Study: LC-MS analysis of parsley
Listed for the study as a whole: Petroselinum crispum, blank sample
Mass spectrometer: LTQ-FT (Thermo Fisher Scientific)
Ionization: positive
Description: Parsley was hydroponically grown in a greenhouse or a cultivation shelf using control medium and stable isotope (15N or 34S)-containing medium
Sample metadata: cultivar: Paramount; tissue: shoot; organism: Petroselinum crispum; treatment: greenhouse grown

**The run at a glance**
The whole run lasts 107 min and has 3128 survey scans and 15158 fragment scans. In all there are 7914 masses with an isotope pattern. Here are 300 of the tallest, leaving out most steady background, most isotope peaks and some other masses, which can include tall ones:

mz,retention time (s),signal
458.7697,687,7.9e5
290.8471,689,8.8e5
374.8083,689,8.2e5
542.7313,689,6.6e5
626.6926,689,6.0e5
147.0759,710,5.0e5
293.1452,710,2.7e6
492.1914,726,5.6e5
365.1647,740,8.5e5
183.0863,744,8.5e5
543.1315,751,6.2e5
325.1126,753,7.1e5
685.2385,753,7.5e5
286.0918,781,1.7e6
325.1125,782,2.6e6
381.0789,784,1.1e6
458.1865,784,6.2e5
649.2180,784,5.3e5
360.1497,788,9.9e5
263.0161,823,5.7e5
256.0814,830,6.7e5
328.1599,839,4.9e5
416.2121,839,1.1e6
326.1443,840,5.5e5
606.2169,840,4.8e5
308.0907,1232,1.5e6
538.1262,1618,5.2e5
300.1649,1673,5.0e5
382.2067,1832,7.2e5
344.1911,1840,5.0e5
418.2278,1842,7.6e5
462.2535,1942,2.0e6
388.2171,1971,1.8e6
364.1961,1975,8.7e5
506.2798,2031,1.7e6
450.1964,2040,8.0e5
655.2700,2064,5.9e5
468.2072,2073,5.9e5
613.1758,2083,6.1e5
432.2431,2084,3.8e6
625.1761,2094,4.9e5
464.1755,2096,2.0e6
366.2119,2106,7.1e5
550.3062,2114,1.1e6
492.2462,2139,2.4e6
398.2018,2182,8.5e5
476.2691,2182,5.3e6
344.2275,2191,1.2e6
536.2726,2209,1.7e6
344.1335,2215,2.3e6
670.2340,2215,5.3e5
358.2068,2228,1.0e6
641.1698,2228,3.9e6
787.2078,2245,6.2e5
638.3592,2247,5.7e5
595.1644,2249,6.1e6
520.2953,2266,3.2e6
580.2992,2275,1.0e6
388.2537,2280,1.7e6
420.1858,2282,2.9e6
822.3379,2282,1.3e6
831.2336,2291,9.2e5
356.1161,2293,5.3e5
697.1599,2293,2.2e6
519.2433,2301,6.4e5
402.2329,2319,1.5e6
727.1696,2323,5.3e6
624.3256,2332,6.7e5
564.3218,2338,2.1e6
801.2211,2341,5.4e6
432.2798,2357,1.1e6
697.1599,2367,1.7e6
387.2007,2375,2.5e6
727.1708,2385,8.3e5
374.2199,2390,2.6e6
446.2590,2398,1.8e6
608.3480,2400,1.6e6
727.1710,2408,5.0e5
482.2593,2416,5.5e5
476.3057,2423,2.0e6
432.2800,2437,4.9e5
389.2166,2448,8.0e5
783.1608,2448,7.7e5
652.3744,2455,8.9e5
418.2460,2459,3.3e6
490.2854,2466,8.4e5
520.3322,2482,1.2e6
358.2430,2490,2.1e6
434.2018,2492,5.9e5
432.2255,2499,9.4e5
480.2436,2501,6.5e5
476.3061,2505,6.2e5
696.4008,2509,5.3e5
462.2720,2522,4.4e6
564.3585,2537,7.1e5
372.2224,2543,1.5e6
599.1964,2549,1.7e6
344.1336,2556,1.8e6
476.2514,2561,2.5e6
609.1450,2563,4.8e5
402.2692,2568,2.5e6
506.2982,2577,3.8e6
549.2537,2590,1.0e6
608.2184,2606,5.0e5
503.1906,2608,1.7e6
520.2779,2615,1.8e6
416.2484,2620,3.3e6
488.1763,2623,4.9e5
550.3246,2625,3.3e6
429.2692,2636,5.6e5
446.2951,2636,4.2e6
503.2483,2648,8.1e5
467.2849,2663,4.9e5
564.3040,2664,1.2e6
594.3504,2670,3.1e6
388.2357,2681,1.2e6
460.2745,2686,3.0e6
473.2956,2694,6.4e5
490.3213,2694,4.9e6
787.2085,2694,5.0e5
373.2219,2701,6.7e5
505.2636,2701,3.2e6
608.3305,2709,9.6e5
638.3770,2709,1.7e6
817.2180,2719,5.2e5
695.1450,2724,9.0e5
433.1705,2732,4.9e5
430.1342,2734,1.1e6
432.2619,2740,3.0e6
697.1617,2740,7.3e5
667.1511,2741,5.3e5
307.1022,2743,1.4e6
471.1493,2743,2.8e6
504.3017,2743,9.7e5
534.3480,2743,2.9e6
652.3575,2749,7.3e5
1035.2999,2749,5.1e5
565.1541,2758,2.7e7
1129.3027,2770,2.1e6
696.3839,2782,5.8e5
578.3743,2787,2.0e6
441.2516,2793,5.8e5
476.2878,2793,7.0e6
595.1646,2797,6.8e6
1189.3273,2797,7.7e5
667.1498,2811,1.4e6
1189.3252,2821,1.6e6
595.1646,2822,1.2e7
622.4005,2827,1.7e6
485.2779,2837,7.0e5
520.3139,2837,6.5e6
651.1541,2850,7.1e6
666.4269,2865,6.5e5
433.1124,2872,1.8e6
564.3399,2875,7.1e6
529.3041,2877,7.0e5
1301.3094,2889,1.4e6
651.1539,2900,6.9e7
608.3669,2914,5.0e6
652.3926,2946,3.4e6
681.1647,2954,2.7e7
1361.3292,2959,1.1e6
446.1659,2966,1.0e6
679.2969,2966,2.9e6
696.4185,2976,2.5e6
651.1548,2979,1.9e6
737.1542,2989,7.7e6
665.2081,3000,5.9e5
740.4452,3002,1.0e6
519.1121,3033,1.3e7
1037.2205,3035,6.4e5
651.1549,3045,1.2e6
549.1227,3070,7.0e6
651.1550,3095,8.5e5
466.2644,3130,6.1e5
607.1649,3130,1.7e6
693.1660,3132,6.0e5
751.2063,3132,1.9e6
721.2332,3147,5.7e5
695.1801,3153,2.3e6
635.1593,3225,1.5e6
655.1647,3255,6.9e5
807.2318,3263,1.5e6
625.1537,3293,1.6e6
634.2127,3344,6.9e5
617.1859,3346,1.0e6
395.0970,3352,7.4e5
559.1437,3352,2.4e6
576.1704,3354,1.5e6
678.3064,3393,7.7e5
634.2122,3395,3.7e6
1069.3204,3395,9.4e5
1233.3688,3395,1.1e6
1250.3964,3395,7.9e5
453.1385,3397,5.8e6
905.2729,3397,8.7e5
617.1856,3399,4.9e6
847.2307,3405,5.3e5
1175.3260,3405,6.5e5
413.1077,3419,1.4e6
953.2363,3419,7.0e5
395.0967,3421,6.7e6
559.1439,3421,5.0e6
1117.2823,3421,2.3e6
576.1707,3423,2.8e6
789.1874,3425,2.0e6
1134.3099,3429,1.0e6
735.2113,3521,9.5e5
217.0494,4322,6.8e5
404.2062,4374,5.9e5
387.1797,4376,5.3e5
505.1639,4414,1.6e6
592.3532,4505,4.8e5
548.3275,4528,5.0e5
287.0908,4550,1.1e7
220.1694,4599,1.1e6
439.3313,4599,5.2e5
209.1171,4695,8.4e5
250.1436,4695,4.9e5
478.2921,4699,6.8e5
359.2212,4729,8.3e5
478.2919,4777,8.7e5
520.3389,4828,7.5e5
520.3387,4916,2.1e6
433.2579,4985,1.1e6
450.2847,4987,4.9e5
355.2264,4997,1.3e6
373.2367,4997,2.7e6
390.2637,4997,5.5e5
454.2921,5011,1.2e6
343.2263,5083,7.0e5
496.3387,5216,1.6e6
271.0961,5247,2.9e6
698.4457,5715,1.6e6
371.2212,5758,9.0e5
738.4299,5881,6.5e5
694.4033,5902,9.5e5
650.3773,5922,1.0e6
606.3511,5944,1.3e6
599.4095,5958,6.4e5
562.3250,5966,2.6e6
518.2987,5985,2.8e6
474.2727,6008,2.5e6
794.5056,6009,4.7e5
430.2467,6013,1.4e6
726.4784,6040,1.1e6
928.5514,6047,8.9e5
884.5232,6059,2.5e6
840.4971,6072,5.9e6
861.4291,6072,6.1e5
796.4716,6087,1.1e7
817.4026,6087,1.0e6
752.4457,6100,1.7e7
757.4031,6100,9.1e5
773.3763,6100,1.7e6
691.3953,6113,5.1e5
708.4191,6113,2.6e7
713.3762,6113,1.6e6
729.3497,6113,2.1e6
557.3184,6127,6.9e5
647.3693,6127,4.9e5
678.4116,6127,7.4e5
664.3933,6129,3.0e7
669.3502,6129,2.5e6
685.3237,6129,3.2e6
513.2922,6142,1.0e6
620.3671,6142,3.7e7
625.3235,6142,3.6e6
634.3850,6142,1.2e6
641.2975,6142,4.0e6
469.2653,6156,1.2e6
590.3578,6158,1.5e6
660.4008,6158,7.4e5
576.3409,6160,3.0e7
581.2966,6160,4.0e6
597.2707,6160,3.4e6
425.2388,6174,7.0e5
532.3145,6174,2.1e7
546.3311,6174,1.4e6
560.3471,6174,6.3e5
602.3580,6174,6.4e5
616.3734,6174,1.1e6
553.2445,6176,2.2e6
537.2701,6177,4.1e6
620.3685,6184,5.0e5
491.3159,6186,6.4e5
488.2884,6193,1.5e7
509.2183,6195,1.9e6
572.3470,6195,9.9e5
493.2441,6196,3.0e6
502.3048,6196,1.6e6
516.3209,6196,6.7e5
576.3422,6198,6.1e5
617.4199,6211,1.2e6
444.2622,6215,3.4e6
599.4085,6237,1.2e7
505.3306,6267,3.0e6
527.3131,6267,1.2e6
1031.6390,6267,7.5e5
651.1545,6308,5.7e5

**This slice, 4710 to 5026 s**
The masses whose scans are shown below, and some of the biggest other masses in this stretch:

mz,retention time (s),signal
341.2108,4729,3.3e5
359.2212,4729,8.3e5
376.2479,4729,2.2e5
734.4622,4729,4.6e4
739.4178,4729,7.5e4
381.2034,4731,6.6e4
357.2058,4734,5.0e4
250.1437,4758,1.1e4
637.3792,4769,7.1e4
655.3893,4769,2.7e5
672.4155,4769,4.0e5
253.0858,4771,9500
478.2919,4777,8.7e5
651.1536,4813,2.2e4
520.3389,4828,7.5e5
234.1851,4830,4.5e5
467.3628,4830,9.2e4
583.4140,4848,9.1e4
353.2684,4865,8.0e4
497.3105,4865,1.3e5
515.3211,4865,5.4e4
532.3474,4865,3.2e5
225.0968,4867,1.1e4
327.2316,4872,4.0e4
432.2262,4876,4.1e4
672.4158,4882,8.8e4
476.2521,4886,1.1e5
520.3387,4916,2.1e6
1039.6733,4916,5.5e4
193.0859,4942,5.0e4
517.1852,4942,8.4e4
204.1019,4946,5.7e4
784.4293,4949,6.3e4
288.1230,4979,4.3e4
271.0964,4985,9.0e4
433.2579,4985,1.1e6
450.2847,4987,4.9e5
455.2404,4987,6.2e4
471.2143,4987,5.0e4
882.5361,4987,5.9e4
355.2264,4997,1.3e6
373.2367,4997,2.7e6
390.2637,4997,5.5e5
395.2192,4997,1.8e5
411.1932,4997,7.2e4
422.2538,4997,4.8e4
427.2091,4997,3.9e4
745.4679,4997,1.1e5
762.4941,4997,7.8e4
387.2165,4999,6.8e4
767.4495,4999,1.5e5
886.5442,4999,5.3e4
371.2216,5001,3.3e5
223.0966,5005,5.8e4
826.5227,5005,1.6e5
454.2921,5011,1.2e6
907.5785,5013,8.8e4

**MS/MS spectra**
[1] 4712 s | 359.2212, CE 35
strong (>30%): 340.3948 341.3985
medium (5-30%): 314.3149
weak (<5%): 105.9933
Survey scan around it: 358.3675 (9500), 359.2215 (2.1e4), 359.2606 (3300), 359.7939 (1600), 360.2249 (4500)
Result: Ion formula probably C22H31O4+. This scan alone may not settle the call. Much of the strong signal is not assigned to this ion.

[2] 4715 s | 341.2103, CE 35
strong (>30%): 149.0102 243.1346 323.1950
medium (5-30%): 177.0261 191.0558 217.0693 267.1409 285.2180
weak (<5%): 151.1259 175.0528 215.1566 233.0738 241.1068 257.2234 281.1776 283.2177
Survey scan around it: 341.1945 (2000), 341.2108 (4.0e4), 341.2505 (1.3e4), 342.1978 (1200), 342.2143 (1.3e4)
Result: Ion formula probably C22H29O3+. Much of the strong signal is not assigned to this ion.

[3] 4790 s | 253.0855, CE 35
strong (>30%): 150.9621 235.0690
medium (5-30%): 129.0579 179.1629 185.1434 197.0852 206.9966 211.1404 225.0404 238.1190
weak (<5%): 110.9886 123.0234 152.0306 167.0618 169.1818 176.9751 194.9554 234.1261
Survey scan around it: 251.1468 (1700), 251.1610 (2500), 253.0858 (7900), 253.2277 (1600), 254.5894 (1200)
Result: Ion formula probably C16H13O3+. This scan alone may not settle the call. Much of the strong signal is not assigned to this ion.

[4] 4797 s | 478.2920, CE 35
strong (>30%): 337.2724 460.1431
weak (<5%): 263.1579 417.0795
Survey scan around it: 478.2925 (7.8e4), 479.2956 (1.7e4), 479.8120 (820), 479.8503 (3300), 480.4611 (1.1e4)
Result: Level 3: LPE 18:2 | C23H44NO7P | [M+H]+.
Peak assignments: 337.2724 C21H37O3+

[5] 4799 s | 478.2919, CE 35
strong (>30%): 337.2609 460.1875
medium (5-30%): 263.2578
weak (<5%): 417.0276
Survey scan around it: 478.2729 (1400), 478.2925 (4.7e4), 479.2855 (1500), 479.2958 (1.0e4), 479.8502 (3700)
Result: Ion formula probably C23H45NO7P+. This scan alone may not settle the call. Much of the strong signal is not assigned to this ion.

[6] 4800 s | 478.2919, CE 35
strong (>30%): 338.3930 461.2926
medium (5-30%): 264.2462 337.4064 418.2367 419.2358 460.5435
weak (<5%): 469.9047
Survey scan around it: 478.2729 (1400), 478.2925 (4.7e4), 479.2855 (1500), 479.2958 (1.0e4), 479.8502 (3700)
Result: Ion formula probably C23H45NO7P+. This scan alone may not settle the call.

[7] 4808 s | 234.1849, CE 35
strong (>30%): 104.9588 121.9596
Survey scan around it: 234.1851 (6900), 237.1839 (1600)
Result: Ion formula probably C15H24NO+. This scan alone may not settle the call. Much of the strong signal is not assigned to this ion.

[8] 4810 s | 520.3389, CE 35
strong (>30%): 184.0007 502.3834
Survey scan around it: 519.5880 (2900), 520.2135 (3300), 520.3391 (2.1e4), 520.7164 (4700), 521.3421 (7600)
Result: Ion formula probably C26H51NO7P+.
Peak assignments: 184.0007 C3H7NO6P+

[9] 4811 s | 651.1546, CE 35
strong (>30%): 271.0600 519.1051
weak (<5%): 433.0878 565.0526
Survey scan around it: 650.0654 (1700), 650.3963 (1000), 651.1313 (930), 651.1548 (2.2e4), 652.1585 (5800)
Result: Formula candidates: C23H32N4O16P+, score 0.12.

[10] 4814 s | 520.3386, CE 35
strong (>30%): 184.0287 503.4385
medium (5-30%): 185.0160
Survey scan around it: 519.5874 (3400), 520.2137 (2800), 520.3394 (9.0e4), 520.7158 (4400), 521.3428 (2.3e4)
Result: Ion formula probably C26H51NO7P+.
Peak assignments: 184.0287 C8H9O3P+•

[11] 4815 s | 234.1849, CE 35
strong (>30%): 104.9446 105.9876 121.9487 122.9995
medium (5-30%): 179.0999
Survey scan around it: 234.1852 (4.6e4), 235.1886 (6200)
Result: Ion formula probably C15H24NO+. Much of the strong signal is not assigned to this ion.

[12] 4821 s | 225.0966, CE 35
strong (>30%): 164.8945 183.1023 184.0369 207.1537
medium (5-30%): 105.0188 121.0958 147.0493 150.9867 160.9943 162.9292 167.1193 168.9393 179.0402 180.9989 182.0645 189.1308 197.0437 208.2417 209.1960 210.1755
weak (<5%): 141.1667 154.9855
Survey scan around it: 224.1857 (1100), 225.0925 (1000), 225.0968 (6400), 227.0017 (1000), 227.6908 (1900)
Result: Losses from the precursor: C6H6 to 147.0493.

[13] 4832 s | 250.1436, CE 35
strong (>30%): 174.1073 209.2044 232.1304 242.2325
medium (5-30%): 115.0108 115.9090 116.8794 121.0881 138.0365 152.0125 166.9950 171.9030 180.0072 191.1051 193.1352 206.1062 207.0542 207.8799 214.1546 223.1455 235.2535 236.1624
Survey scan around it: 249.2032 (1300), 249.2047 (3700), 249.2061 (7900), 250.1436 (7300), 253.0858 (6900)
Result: Ion formula probably C14H20NO3+. Much of the strong signal is not assigned to this ion.

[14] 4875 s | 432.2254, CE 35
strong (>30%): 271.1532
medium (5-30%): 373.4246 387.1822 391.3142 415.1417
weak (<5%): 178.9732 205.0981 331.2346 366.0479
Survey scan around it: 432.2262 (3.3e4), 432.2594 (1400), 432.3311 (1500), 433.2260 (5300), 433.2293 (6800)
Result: Formula candidates: C19H35N3O6P+, score 0.36.

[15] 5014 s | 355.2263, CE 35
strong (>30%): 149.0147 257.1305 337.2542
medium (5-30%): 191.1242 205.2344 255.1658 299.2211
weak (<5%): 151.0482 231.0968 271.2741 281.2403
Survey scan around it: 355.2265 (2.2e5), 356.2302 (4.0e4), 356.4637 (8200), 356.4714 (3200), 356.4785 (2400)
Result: Ion formula probably C23H31O3+. This ion alone may not settle the call. Much of the strong signal is not assigned to this ion.

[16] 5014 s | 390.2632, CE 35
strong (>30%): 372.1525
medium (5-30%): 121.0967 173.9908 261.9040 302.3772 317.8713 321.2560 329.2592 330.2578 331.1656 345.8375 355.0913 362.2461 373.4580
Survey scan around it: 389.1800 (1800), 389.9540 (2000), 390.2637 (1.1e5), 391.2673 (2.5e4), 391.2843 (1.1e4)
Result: Ion formula probably C23H36NO4+. This ion alone may not settle the call. Much of the strong signal is not assigned to this ion.

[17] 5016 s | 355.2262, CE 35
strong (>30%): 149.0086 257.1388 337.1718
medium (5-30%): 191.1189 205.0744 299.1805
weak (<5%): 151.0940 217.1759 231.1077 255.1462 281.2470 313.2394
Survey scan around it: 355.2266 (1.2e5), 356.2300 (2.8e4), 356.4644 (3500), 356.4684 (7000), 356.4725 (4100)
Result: Ion formula probably C23H31O3+. This ion alone may not settle the call. Much of the strong signal is not assigned to this ion.

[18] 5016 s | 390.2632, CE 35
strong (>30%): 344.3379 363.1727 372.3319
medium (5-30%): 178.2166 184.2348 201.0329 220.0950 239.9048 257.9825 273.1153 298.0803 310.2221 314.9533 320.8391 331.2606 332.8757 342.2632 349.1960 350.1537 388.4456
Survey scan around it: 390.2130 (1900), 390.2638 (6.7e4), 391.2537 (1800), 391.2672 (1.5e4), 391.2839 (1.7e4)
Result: Ion formula probably C23H36NO4+. This ion alone may not settle the call. Much of the strong signal is not assigned to this ion.

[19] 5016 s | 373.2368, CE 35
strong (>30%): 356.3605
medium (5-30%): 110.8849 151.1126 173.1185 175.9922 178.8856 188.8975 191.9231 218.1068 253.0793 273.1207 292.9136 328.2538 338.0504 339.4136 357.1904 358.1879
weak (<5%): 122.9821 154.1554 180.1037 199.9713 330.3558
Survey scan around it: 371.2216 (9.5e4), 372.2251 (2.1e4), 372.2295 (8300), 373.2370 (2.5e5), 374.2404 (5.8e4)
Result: Ion formula probably C23H33O4+. This scan alone may not settle the call. Much of the strong signal is not assigned to this ion.

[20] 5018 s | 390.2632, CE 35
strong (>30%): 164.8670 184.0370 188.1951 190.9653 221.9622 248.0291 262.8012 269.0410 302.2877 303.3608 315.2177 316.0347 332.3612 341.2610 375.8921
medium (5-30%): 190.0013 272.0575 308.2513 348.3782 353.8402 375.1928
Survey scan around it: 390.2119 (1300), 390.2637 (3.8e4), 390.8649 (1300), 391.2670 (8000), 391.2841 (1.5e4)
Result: Ion formula probably C23H36NO4+. This ion alone may not settle the call. Much of the strong signal is not assigned to this ion.

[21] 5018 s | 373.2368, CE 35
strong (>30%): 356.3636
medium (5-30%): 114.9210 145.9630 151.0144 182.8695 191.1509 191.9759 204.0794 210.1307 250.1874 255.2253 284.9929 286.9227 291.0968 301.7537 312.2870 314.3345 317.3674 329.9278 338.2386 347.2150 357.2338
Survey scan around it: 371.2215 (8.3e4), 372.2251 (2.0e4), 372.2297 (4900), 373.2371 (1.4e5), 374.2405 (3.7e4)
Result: Ion formula probably C23H33O4+. This scan alone may not settle the call. Much of the strong signal is not assigned to this ion.

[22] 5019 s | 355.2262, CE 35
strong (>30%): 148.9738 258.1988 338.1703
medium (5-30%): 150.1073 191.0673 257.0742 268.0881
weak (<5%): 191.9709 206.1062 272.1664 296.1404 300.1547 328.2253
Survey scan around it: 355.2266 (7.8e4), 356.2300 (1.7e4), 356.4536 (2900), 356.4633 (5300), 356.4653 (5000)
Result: Ion formula probably C23H31O3+. This ion alone may not settle the call. Much of the strong signal is not assigned to this ion.

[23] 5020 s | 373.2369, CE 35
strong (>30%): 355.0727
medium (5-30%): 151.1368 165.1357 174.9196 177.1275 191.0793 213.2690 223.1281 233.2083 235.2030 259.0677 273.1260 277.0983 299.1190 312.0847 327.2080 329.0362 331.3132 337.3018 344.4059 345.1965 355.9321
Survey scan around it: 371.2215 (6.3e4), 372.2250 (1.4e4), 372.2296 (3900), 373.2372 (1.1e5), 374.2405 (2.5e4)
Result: Ion formula probably C23H33O4+. This scan alone may not settle the call. Much of the strong signal is not assigned to this ion.

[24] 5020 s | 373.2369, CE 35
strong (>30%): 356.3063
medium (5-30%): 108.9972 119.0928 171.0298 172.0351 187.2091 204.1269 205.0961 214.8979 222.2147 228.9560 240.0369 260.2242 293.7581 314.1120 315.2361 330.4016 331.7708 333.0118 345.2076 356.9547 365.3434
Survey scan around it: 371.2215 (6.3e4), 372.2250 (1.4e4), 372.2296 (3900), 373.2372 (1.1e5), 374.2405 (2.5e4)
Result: Ion formula probably C23H33O4+. This scan alone may not settle the call. Much of the strong signal is not assigned to this ion.

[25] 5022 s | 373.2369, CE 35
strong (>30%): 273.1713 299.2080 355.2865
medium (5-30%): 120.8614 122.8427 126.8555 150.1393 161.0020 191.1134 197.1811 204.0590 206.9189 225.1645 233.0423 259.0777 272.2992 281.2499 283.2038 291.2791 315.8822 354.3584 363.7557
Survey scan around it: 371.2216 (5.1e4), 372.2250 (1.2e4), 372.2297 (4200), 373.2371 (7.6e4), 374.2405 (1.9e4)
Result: Ion formula probably C23H33O4+. Much of the strong signal is not assigned to this ion.

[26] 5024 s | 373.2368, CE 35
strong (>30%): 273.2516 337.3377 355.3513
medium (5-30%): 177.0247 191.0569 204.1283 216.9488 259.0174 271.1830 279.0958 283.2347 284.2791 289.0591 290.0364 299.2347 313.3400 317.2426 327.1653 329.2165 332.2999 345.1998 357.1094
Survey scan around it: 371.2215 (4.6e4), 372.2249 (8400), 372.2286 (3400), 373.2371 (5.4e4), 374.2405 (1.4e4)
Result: Ion formula probably C23H33O4+. This scan alone may not settle the call. Much of the strong signal is not assigned to this ion.

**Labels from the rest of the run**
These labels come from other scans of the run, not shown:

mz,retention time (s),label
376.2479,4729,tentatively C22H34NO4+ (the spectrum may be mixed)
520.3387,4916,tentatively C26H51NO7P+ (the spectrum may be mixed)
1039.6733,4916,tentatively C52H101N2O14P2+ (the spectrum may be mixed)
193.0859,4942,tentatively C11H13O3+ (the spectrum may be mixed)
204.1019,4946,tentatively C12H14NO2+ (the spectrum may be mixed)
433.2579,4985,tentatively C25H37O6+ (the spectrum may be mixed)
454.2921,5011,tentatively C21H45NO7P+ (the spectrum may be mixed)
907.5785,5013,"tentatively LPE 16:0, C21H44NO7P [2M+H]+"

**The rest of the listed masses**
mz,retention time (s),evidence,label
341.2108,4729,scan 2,tentatively C22H29O3+ (the spectrum may be mixed)
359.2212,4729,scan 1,"tentatively C22H31O4+ (the spectrum may be mixed), which with 381.2034, 739.4178 and 734.4622 fits [M+H]+ of C22H30O4"
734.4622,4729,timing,probably [2M+NH4]+ of the molecule that gives 359.2212 (tentatively C22H30O4)
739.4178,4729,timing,probably [2M+Na]+ of the molecule that gives 359.2212 (tentatively C22H30O4)
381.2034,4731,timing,probably [M+Na]+ of the molecule that gives 359.2212 (tentatively C22H30O4)
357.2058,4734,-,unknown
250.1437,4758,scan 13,tentatively C14H20NO3+ (the spectrum may be mixed)
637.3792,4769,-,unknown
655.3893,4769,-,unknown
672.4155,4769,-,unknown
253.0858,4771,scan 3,tentatively C16H13O3+ (the spectrum may be mixed)
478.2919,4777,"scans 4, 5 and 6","LPE 18:2, C23H44NO7P [M+H]+"
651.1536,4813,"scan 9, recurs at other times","unknown (perhaps background, or a peak's tail)"
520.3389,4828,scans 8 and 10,tentatively C26H51NO7P+
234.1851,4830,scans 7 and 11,tentatively C15H24NO+ (the spectrum may be mixed)
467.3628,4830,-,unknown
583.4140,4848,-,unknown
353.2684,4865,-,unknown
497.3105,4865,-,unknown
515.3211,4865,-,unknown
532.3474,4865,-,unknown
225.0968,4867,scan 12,unknown
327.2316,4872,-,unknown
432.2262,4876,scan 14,unknown
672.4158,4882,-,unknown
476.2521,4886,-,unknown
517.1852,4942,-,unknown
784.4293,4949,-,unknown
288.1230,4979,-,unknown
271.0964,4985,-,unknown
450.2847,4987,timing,probably [M+NH4]+ of the molecule that gives 433.2579 (tentatively C25H36O6)
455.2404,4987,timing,probably [M+Na]+ of the molecule that gives 433.2579 (tentatively C25H36O6)
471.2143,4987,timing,probably [M+K]+ of the molecule that gives 433.2579 (tentatively C25H36O6)
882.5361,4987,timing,probably [2M+NH4]+ of the molecule that gives 433.2579 (tentatively C25H36O6)
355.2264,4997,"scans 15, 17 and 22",tentatively C23H31O3+ (the spectrum may be mixed)
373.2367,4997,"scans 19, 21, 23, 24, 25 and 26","tentatively C23H33O4+ (the spectrum may be mixed), which with 395.2192, 411.1932, 745.4679, 767.4495 and 762.4941 fits [M+H]+ of C23H32O4"
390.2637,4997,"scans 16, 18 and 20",tentatively C23H36NO4+ (the spectrum may be mixed)
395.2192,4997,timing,probably [M+Na]+ of the molecule that gives 373.2367 (tentatively C23H32O4)
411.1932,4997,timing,probably [M+K]+ of the molecule that gives 373.2367 (tentatively C23H32O4)
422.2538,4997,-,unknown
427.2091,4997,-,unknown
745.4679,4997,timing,probably [2M+H]+ of the molecule that gives 373.2367 (tentatively C23H32O4)
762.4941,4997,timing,probably [2M+NH4]+ of the molecule that gives 373.2367 (tentatively C23H32O4)
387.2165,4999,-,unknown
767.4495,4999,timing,probably [2M+Na]+ of the molecule that gives 373.2367 (tentatively C23H32O4)
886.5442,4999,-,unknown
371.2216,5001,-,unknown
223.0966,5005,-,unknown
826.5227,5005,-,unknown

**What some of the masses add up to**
- At 4729 s, 4 masses probably come from one molecule, C22H30O4: 359.2212 [M+H]+, 381.2034 [M+Na]+, 739.4178 [2M+Na]+ and 734.4622 [2M+NH4]+.
- At 4985 s, 5 masses probably come from one molecule, C25H36O6: 433.2579 [M+H]+, 455.2404 [M+Na]+, 450.2847 [M+NH4]+, 471.2143 [M+K]+ and 882.5361 [2M+NH4]+.
- At 4997 s, 6 masses probably come from one molecule, C23H32O4: 373.2367 [M+H]+, 395.2192 [M+Na]+, 411.1932 [M+K]+, 745.4679 [2M+H]+, 767.4495 [2M+Na]+ and 762.4941 [2M+NH4]+.